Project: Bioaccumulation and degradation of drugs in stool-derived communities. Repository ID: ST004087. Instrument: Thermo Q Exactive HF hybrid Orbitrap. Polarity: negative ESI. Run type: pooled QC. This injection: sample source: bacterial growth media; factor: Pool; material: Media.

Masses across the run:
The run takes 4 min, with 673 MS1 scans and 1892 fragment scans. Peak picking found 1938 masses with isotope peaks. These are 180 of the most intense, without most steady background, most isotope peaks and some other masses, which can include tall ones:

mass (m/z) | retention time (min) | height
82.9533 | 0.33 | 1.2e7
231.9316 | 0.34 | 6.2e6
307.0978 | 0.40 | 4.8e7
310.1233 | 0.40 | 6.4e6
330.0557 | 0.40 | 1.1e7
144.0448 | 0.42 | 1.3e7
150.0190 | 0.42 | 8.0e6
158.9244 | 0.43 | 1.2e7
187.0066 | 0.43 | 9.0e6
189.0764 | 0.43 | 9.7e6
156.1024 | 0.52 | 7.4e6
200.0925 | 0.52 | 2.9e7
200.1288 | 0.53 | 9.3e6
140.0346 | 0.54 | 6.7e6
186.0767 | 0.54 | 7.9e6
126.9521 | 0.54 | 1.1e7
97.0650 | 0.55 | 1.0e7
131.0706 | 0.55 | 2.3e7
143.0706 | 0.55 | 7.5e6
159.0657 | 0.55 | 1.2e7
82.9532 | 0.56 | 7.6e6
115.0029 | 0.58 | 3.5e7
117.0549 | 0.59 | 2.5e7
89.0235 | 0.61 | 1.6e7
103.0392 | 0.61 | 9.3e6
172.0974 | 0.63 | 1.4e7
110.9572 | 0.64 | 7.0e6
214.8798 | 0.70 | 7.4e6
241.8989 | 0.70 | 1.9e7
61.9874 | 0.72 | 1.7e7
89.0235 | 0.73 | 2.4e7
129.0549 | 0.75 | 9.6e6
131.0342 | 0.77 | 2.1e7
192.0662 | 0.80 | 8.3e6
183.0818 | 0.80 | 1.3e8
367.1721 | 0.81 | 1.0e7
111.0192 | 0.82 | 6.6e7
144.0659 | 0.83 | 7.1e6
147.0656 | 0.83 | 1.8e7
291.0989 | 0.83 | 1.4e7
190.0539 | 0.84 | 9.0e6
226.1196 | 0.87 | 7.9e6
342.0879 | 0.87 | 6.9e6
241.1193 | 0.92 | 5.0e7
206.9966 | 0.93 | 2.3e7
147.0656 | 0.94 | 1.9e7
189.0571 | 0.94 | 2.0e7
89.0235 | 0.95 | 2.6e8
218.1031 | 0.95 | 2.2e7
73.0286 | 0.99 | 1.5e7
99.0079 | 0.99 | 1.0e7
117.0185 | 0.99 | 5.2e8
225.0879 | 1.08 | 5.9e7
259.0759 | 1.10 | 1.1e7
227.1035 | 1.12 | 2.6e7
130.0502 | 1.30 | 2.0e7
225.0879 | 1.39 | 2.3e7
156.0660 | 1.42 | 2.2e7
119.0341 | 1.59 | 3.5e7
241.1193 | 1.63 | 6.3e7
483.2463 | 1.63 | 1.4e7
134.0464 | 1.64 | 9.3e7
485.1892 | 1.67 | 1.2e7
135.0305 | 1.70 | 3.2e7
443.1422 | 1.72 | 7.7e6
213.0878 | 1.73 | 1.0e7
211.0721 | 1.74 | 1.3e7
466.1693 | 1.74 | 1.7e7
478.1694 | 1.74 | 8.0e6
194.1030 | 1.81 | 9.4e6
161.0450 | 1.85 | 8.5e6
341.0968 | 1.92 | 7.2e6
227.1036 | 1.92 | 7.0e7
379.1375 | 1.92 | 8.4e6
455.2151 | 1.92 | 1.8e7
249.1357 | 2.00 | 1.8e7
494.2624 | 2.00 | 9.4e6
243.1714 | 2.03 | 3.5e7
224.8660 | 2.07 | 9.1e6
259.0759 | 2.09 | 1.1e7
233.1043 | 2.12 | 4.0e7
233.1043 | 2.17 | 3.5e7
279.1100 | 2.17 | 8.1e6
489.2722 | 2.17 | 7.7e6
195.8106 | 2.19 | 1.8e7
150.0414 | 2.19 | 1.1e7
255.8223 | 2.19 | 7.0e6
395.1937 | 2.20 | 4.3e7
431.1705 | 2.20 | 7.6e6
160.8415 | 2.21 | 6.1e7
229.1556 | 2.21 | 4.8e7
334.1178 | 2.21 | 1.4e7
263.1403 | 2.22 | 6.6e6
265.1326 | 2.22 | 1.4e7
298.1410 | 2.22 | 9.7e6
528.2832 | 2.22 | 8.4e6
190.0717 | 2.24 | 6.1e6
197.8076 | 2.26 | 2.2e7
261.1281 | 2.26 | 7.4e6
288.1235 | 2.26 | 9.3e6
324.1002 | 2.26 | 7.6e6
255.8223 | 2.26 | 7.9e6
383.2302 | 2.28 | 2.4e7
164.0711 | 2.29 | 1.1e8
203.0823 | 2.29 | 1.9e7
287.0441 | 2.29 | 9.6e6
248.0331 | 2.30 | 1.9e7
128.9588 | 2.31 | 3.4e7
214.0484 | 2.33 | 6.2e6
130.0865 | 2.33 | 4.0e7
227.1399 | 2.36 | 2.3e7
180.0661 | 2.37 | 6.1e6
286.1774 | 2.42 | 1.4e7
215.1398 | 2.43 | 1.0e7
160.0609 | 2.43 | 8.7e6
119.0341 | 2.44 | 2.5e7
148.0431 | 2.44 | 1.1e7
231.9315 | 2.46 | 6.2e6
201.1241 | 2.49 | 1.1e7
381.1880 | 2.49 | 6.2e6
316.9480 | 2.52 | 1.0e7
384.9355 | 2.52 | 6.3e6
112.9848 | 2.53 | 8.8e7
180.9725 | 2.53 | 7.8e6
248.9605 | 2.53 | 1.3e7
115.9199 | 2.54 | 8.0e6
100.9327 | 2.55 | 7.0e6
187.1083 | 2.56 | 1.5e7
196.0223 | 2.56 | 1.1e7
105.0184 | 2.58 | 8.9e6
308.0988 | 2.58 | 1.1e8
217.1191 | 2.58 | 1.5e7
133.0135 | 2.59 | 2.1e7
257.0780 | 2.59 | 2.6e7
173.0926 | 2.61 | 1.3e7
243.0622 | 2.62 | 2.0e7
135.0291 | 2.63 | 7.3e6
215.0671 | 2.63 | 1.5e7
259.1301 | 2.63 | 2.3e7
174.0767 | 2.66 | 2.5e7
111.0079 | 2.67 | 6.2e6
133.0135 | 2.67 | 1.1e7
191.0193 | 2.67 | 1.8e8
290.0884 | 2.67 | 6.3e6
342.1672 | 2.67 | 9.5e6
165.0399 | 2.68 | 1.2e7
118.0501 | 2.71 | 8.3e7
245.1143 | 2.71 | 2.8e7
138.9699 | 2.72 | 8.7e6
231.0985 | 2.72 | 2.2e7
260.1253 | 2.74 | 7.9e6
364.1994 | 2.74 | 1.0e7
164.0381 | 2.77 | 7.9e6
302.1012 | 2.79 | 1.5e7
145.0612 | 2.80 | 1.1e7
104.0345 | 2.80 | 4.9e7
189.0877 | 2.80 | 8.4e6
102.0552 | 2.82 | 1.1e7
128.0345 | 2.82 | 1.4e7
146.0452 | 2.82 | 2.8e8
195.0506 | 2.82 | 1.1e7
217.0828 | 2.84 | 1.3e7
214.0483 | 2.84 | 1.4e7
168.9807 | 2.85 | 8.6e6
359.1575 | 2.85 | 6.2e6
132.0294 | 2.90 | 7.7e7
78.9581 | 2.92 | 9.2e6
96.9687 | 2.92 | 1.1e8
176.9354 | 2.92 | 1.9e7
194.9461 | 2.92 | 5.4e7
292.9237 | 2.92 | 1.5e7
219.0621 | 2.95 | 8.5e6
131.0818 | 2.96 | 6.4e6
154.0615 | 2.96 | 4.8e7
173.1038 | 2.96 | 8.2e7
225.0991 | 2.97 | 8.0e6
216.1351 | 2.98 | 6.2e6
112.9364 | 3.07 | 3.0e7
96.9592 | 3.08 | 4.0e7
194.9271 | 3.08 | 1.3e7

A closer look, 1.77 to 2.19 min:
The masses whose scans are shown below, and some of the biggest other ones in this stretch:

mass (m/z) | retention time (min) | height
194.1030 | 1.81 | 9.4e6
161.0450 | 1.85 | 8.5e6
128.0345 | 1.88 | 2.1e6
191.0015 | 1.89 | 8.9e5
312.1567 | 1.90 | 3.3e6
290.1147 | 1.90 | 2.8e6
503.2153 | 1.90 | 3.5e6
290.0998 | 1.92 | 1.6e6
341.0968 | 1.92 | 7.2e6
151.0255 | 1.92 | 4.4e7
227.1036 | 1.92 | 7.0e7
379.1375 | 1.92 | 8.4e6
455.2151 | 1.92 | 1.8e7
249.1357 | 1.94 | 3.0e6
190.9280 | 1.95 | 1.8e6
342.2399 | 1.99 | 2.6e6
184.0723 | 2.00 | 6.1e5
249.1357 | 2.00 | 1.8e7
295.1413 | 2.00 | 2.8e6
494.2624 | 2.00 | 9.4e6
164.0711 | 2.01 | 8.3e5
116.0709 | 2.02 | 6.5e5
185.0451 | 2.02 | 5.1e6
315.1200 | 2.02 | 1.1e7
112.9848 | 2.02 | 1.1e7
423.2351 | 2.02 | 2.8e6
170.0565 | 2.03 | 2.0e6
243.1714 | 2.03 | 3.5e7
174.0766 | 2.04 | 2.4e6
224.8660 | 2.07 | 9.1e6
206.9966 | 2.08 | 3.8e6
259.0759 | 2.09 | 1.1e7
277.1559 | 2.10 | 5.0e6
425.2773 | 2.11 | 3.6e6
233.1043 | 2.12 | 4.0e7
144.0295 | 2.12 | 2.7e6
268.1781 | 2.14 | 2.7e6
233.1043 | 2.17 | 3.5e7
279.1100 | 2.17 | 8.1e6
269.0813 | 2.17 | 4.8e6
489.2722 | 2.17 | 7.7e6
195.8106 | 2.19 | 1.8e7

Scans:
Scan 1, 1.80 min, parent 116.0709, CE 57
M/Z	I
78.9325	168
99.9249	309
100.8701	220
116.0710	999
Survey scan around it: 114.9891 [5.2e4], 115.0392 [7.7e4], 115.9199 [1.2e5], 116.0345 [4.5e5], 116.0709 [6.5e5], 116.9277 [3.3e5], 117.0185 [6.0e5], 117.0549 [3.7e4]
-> Best ion formula, uncertain: C5H10NO2-. Possibly formed in the source.

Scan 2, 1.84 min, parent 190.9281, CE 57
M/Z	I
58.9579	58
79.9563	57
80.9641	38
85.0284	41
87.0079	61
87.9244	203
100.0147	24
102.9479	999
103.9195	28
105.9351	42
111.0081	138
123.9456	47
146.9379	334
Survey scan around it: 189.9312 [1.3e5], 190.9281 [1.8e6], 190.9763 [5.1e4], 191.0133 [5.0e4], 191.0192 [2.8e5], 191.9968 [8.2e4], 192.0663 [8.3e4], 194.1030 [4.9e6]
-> Reads as inorganic or metal-containing ion. Confidence 0.80.

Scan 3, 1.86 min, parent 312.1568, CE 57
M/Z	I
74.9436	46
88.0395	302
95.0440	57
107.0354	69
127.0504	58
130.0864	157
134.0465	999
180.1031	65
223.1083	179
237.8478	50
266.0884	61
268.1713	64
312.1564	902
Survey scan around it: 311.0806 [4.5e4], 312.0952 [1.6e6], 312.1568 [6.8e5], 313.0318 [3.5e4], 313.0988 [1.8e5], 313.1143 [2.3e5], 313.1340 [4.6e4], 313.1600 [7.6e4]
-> Likely formula C14H23N3O5 ([M-H]-, ion C14H22N3O5-). This scan alone may not settle the call. Confidence 0.88. The spectrum may be mixed.
Annotated peaks:
312.1564: C14H22N3O5- (precursor)
223.1083: C11H15N2O3- (C3H7NO2 lost)
180.1031: C10H14NO2-
134.0465: C4H8NO4-
130.0864: C6H12NO2-
127.0504: C5H7N2O2-
107.0354: C3H7O4-
88.0395: C3H6NO2-
Possible structures for C14H23N3O5 [M-H]- (probability):
CCC(C)C(NC(=O)C1CCC(=O)N1)C(=O)NC(C)C(=O)O (in silico) 0.09
CC(C)CC(NC(=O)C1CCC(=O)N1)C(=O)NC(C)C(=O)O (in silico) 0.04
not listed 0.87

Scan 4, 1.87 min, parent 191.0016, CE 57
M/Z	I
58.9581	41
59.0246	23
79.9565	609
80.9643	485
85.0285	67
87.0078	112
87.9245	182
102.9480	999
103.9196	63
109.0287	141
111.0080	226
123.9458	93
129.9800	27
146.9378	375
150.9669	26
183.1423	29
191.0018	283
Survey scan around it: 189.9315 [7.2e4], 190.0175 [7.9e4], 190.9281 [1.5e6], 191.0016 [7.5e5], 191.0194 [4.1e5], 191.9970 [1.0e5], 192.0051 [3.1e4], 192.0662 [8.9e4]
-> Best ion formula, uncertain: C6H7O5S-. Confidence 0.80. The spectrum may be mixed.
Annotated peaks:
191.0018: C6H7O5S- (precursor)
111.0080: C5H3O3- (CH4O2S lost)
109.0287: C6H5O2- (H2O3S lost)
87.0078: C3H3O3-
85.0285: C4H5O2-
80.9643: HO3S-

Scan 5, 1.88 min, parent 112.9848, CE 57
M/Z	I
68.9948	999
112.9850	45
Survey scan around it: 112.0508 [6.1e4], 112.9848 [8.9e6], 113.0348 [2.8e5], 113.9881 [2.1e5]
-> [M-H]- of C2HF3O2, probably Trifluoroacetic acid, O=C(O)C(F)(F)F. Confidence 0.77. Likely class: Carboxylic acids and derivatives. This scan alone may not settle the call.
Annotated peaks:
112.9850: C2F3O2- (precursor)
68.9948: CF3- (CO2 lost)
Possible structures for C2HF3O2 [M-H]- (probability):
Trifluoroacetic acid, O=C(O)C(F)(F)F 0.77
not listed 0.23

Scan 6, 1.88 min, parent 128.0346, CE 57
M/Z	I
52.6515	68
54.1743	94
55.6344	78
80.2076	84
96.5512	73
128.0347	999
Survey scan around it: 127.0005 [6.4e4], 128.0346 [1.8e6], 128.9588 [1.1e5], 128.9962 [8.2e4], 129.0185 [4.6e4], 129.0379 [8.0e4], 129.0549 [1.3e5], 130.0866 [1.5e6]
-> The ion is C5H6NO3-. This scan alone may not settle the call.

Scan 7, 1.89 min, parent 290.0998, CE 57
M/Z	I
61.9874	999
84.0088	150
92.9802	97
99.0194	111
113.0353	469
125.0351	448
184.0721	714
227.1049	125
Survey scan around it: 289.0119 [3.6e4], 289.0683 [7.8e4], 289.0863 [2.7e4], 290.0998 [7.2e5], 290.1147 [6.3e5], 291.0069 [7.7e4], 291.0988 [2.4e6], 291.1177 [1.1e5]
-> Candidate ion formulas, none certain: C10H16N3O7- 0.32; C8H21NO8P- 0.27.

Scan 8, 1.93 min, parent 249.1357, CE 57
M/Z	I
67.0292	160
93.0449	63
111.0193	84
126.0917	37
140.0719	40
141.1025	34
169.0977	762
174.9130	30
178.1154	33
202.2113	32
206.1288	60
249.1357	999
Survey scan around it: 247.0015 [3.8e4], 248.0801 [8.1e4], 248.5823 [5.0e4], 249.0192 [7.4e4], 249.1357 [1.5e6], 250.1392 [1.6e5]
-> The ion is C12H17N4O2-. Confidence 1.00. Likely class: Carboxylic acids and derivatives.
Annotated peaks:
249.1357: C12H17N4O2- (precursor)
206.1288: C11H16N3O- (HNCO lost)
169.0977: C8H13N2O2- (C4H4N2 lost)
141.1025: C7H13N2O-
140.0719: C7H10NO2-
126.0917: C7H12NO-
111.0193: C4H3N2O2-
93.0449: C5H5N2-
67.0292: C3H3N2-

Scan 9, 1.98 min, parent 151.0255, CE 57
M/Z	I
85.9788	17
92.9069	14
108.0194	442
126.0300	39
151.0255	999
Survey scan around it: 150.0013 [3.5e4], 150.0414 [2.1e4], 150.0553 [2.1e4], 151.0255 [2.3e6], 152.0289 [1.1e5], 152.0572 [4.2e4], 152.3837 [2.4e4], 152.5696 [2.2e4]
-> Likely formula C5H4N4O2 ([M-H]-, ion C5H3N4O2-). Confidence 0.92.
Annotated peaks:
151.0255: C5H3N4O2- (precursor)
108.0194: C4H2N3O- (HNCO lost)
Possible structures for C5H4N4O2 [M-H]- (probability):
Oxypurinol, O=c1nc2[nH][nH]cc-2c(=O)[nH]1 0.42
not listed 0.58

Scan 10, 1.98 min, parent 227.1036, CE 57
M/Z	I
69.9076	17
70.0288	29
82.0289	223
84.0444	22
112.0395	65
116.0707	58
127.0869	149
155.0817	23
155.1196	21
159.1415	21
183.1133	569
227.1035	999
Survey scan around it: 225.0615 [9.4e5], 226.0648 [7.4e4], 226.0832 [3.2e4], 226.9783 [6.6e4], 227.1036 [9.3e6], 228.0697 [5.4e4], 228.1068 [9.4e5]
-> The ion is C10H15N2O4-. Confidence 1.00.
Annotated peaks:
227.1035: C10H15N2O4- (precursor)
183.1133: C9H15N2O2- (CO2 lost)
155.0817: C7H11N2O2- (C3H4O2 lost)
127.0869: C6H11N2O-
116.0707: C5H10NO2-
112.0395: C5H6NO2-
82.0289: C4H4NO-
70.0288: C3H4NO-

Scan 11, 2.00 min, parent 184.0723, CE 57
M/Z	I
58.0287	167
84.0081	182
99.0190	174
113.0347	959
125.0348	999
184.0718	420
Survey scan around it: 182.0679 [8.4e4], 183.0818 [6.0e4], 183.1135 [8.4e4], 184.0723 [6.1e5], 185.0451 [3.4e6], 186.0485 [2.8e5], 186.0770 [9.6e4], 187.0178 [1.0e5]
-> Likely formula C7H11N3O3 ([M-H]-, ion C7H10N3O3-). Confidence 0.99. Likely class: Carboxylic acids and derivatives.
Annotated peaks:
184.0718: C7H10N3O3- (precursor)
125.0348: C5H5N2O2- (C2H5NO lost)
113.0347: C4H5N2O2- (C3H5NO lost)
99.0190: C3H3N2O2- (C4H7NO lost)
84.0081: C3H2NO2-
58.0287: C2H4NO-
Possible structures for C7H11N3O3 [M-H]- (probability):
3-[(2S)-3,6-dioxopiperazin-2-yl]propanamide, NC(=O)CCC1NC(=O)CNC1=O (in silico) 0.15
2-(5-methyl-3,6-dioxopiperazin-2-yl)acetamide, CC1NC(=O)C(CC(N)=O)NC1=O 0.03
not listed 0.82

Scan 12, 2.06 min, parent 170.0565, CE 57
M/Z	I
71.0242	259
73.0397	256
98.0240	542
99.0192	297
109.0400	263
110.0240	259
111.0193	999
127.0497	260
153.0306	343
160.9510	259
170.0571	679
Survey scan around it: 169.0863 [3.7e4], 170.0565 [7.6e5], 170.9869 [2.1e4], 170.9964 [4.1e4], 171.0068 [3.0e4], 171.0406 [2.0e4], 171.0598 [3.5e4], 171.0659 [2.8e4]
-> The ion is C6H8N3O3-. Confidence 1.00.
Annotated peaks:
170.0571: C6H8N3O3- (precursor)
153.0306: C6H5N2O3- (NH3 lost)
127.0497: C5H7N2O2- (HNCO lost)
111.0193: C4H3N2O2- (C2H5NO lost)
110.0240: C5H4NO2- (CH4N2O lost)
109.0400: C5H5N2O- (CH3NO2 lost)
99.0192: C3H3N2O2- (C3H5NO lost)
98.0240: C4H4NO2- (C2H4N2O lost)
73.0397: C2H5N2O- (C4H3NO2 lost)
71.0242: C2H3N2O- (C4H5NO2 lost)

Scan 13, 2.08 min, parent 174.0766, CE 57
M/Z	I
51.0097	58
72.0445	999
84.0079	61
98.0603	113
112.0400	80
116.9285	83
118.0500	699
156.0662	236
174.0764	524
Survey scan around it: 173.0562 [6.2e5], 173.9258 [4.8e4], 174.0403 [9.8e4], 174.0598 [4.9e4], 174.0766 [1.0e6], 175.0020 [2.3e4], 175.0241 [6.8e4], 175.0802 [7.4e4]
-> The ion is C7H12NO4-. Confidence 1.00. Likely class: Carboxylic acids and derivatives.
Annotated peaks:
174.0764: C7H12NO4- (precursor)
156.0662: C7H10NO3- (H2O lost)
118.0500: C4H8NO3- (C3H4O lost)
112.0400: C5H6NO2- (C2H6O2 lost)
98.0603: C5H8NO- (C2H4O3 lost)
84.0079: C3H2NO2- (C4H10O2 lost)
72.0445: C3H6NO-

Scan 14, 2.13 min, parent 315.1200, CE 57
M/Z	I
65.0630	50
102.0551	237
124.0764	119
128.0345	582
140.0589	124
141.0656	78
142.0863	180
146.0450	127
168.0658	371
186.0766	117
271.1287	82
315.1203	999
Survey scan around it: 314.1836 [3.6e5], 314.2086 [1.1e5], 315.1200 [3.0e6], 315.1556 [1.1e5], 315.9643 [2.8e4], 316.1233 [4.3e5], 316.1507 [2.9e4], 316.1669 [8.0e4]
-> The ion is C13H19N2O7-. Confidence 1.00.
Annotated peaks:
315.1203: C13H19N2O7- (precursor)
271.1287: C12H19N2O5- (CO2 lost)
186.0766: C8H12NO4-
168.0658: C8H10NO3-
146.0450: C5H8NO4-
142.0863: C7H12NO2-
141.0656: C6H9N2O2-
128.0345: C5H6NO3-
124.0764: C7H10NO-
102.0551: C4H8NO2-

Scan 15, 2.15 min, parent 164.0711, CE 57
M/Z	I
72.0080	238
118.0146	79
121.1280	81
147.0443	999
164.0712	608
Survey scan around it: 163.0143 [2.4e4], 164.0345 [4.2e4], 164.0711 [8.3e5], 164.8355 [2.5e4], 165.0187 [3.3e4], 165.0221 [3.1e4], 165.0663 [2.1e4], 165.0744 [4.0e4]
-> Likely formula C9H11NO2 ([M-H]-, ion C9H10NO2-). Confidence 0.96.
Annotated peaks:
164.0712: C9H10NO2- (precursor)
147.0443: C9H7O2- (NH3 lost)
72.0080: C2H2NO2- (C7H8 lost)
Possible structures for C9H11NO2 [M-H]- (probability):
Phenylalanine, NC(Cc1ccccc1)C(=O)O 0.41
not listed 0.59

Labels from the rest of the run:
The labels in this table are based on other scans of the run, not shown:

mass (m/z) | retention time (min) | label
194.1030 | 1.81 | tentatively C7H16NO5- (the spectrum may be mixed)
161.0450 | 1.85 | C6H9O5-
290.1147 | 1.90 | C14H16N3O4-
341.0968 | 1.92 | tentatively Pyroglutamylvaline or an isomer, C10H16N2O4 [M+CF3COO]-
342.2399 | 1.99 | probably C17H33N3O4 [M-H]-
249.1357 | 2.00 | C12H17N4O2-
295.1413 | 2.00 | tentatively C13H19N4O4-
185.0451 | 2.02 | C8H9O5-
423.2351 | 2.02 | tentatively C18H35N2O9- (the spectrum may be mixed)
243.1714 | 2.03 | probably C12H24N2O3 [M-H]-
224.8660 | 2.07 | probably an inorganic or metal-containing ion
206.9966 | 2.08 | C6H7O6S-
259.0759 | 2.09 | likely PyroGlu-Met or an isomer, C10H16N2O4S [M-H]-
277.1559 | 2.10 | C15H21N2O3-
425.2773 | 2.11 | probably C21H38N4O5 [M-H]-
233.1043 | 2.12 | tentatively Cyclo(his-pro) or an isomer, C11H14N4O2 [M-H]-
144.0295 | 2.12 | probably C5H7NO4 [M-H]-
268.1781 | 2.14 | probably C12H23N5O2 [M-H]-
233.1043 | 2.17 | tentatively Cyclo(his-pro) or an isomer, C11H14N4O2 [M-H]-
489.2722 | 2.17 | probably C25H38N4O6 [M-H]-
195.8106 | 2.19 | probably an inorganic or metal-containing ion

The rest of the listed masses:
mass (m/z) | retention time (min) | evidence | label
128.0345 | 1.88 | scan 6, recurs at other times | probably C5H6NO3- (perhaps background, or a peak's tail)
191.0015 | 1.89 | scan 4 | tentatively C6H7O5S- (the spectrum may be mixed)
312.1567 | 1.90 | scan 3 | probably C14H23N3O5 [M-H]- (the spectrum may be mixed)
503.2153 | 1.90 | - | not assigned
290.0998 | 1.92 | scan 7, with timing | probably [M+NO3]- of the molecule that gives 341.0968 (tentatively Pyroglutamylvaline or an isomer)
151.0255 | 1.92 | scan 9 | probably C5H4N4O2 [M-H]-
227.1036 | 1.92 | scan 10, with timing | probably [M-H]- of the molecule that gives 341.0968 (tentatively Pyroglutamylvaline or an isomer)
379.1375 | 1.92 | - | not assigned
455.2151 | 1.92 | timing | probably [2M-H]- of the molecule that gives 341.0968 (tentatively Pyroglutamylvaline or an isomer)
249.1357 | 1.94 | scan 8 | C12H17N4O2-
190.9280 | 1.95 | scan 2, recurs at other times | probably an inorganic or metal-containing ion (perhaps background, or a peak's tail)
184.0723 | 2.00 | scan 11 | probably C7H11N3O3 [M-H]-
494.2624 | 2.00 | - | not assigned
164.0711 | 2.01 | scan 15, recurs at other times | probably C9H11NO2 [M-H]- (perhaps background, or a peak's tail)
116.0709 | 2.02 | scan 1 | tentatively C5H10NO2-
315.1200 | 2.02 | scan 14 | C13H19N2O7-
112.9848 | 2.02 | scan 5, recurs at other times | likely Trifluoroacetic acid, C2HF3O2 [M-H]-, usually a lab contaminant (perhaps background, or a peak's tail)
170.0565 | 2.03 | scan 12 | C6H8N3O3-
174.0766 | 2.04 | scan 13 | C7H12NO4-
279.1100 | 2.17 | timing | probably [M+HCOO]- of the molecule that gives 233.1043 (tentatively Cyclo(his-pro) or an isomer)
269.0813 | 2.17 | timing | probably [M+Cl]- of the molecule that gives 233.1043 (tentatively Cyclo(his-pro) or an isomer)

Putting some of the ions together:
- At 1.92 min, 4 masses probably come from one molecule, tentatively Pyroglutamylvaline or an isomer (C10H16N2O4): 341.0968 [M+CF3COO]-, 227.1036 [M-H]-, 290.0998 [M+NO3]- and 455.2151 [2M-H]-.
- At 2.17 min, 3 masses probably come from one molecule, tentatively Cyclo(his-pro) or an isomer (C11H14N4O2): 233.1043 [M-H]-, 279.1100 [M+HCOO]- and 269.0813 [M+Cl]-.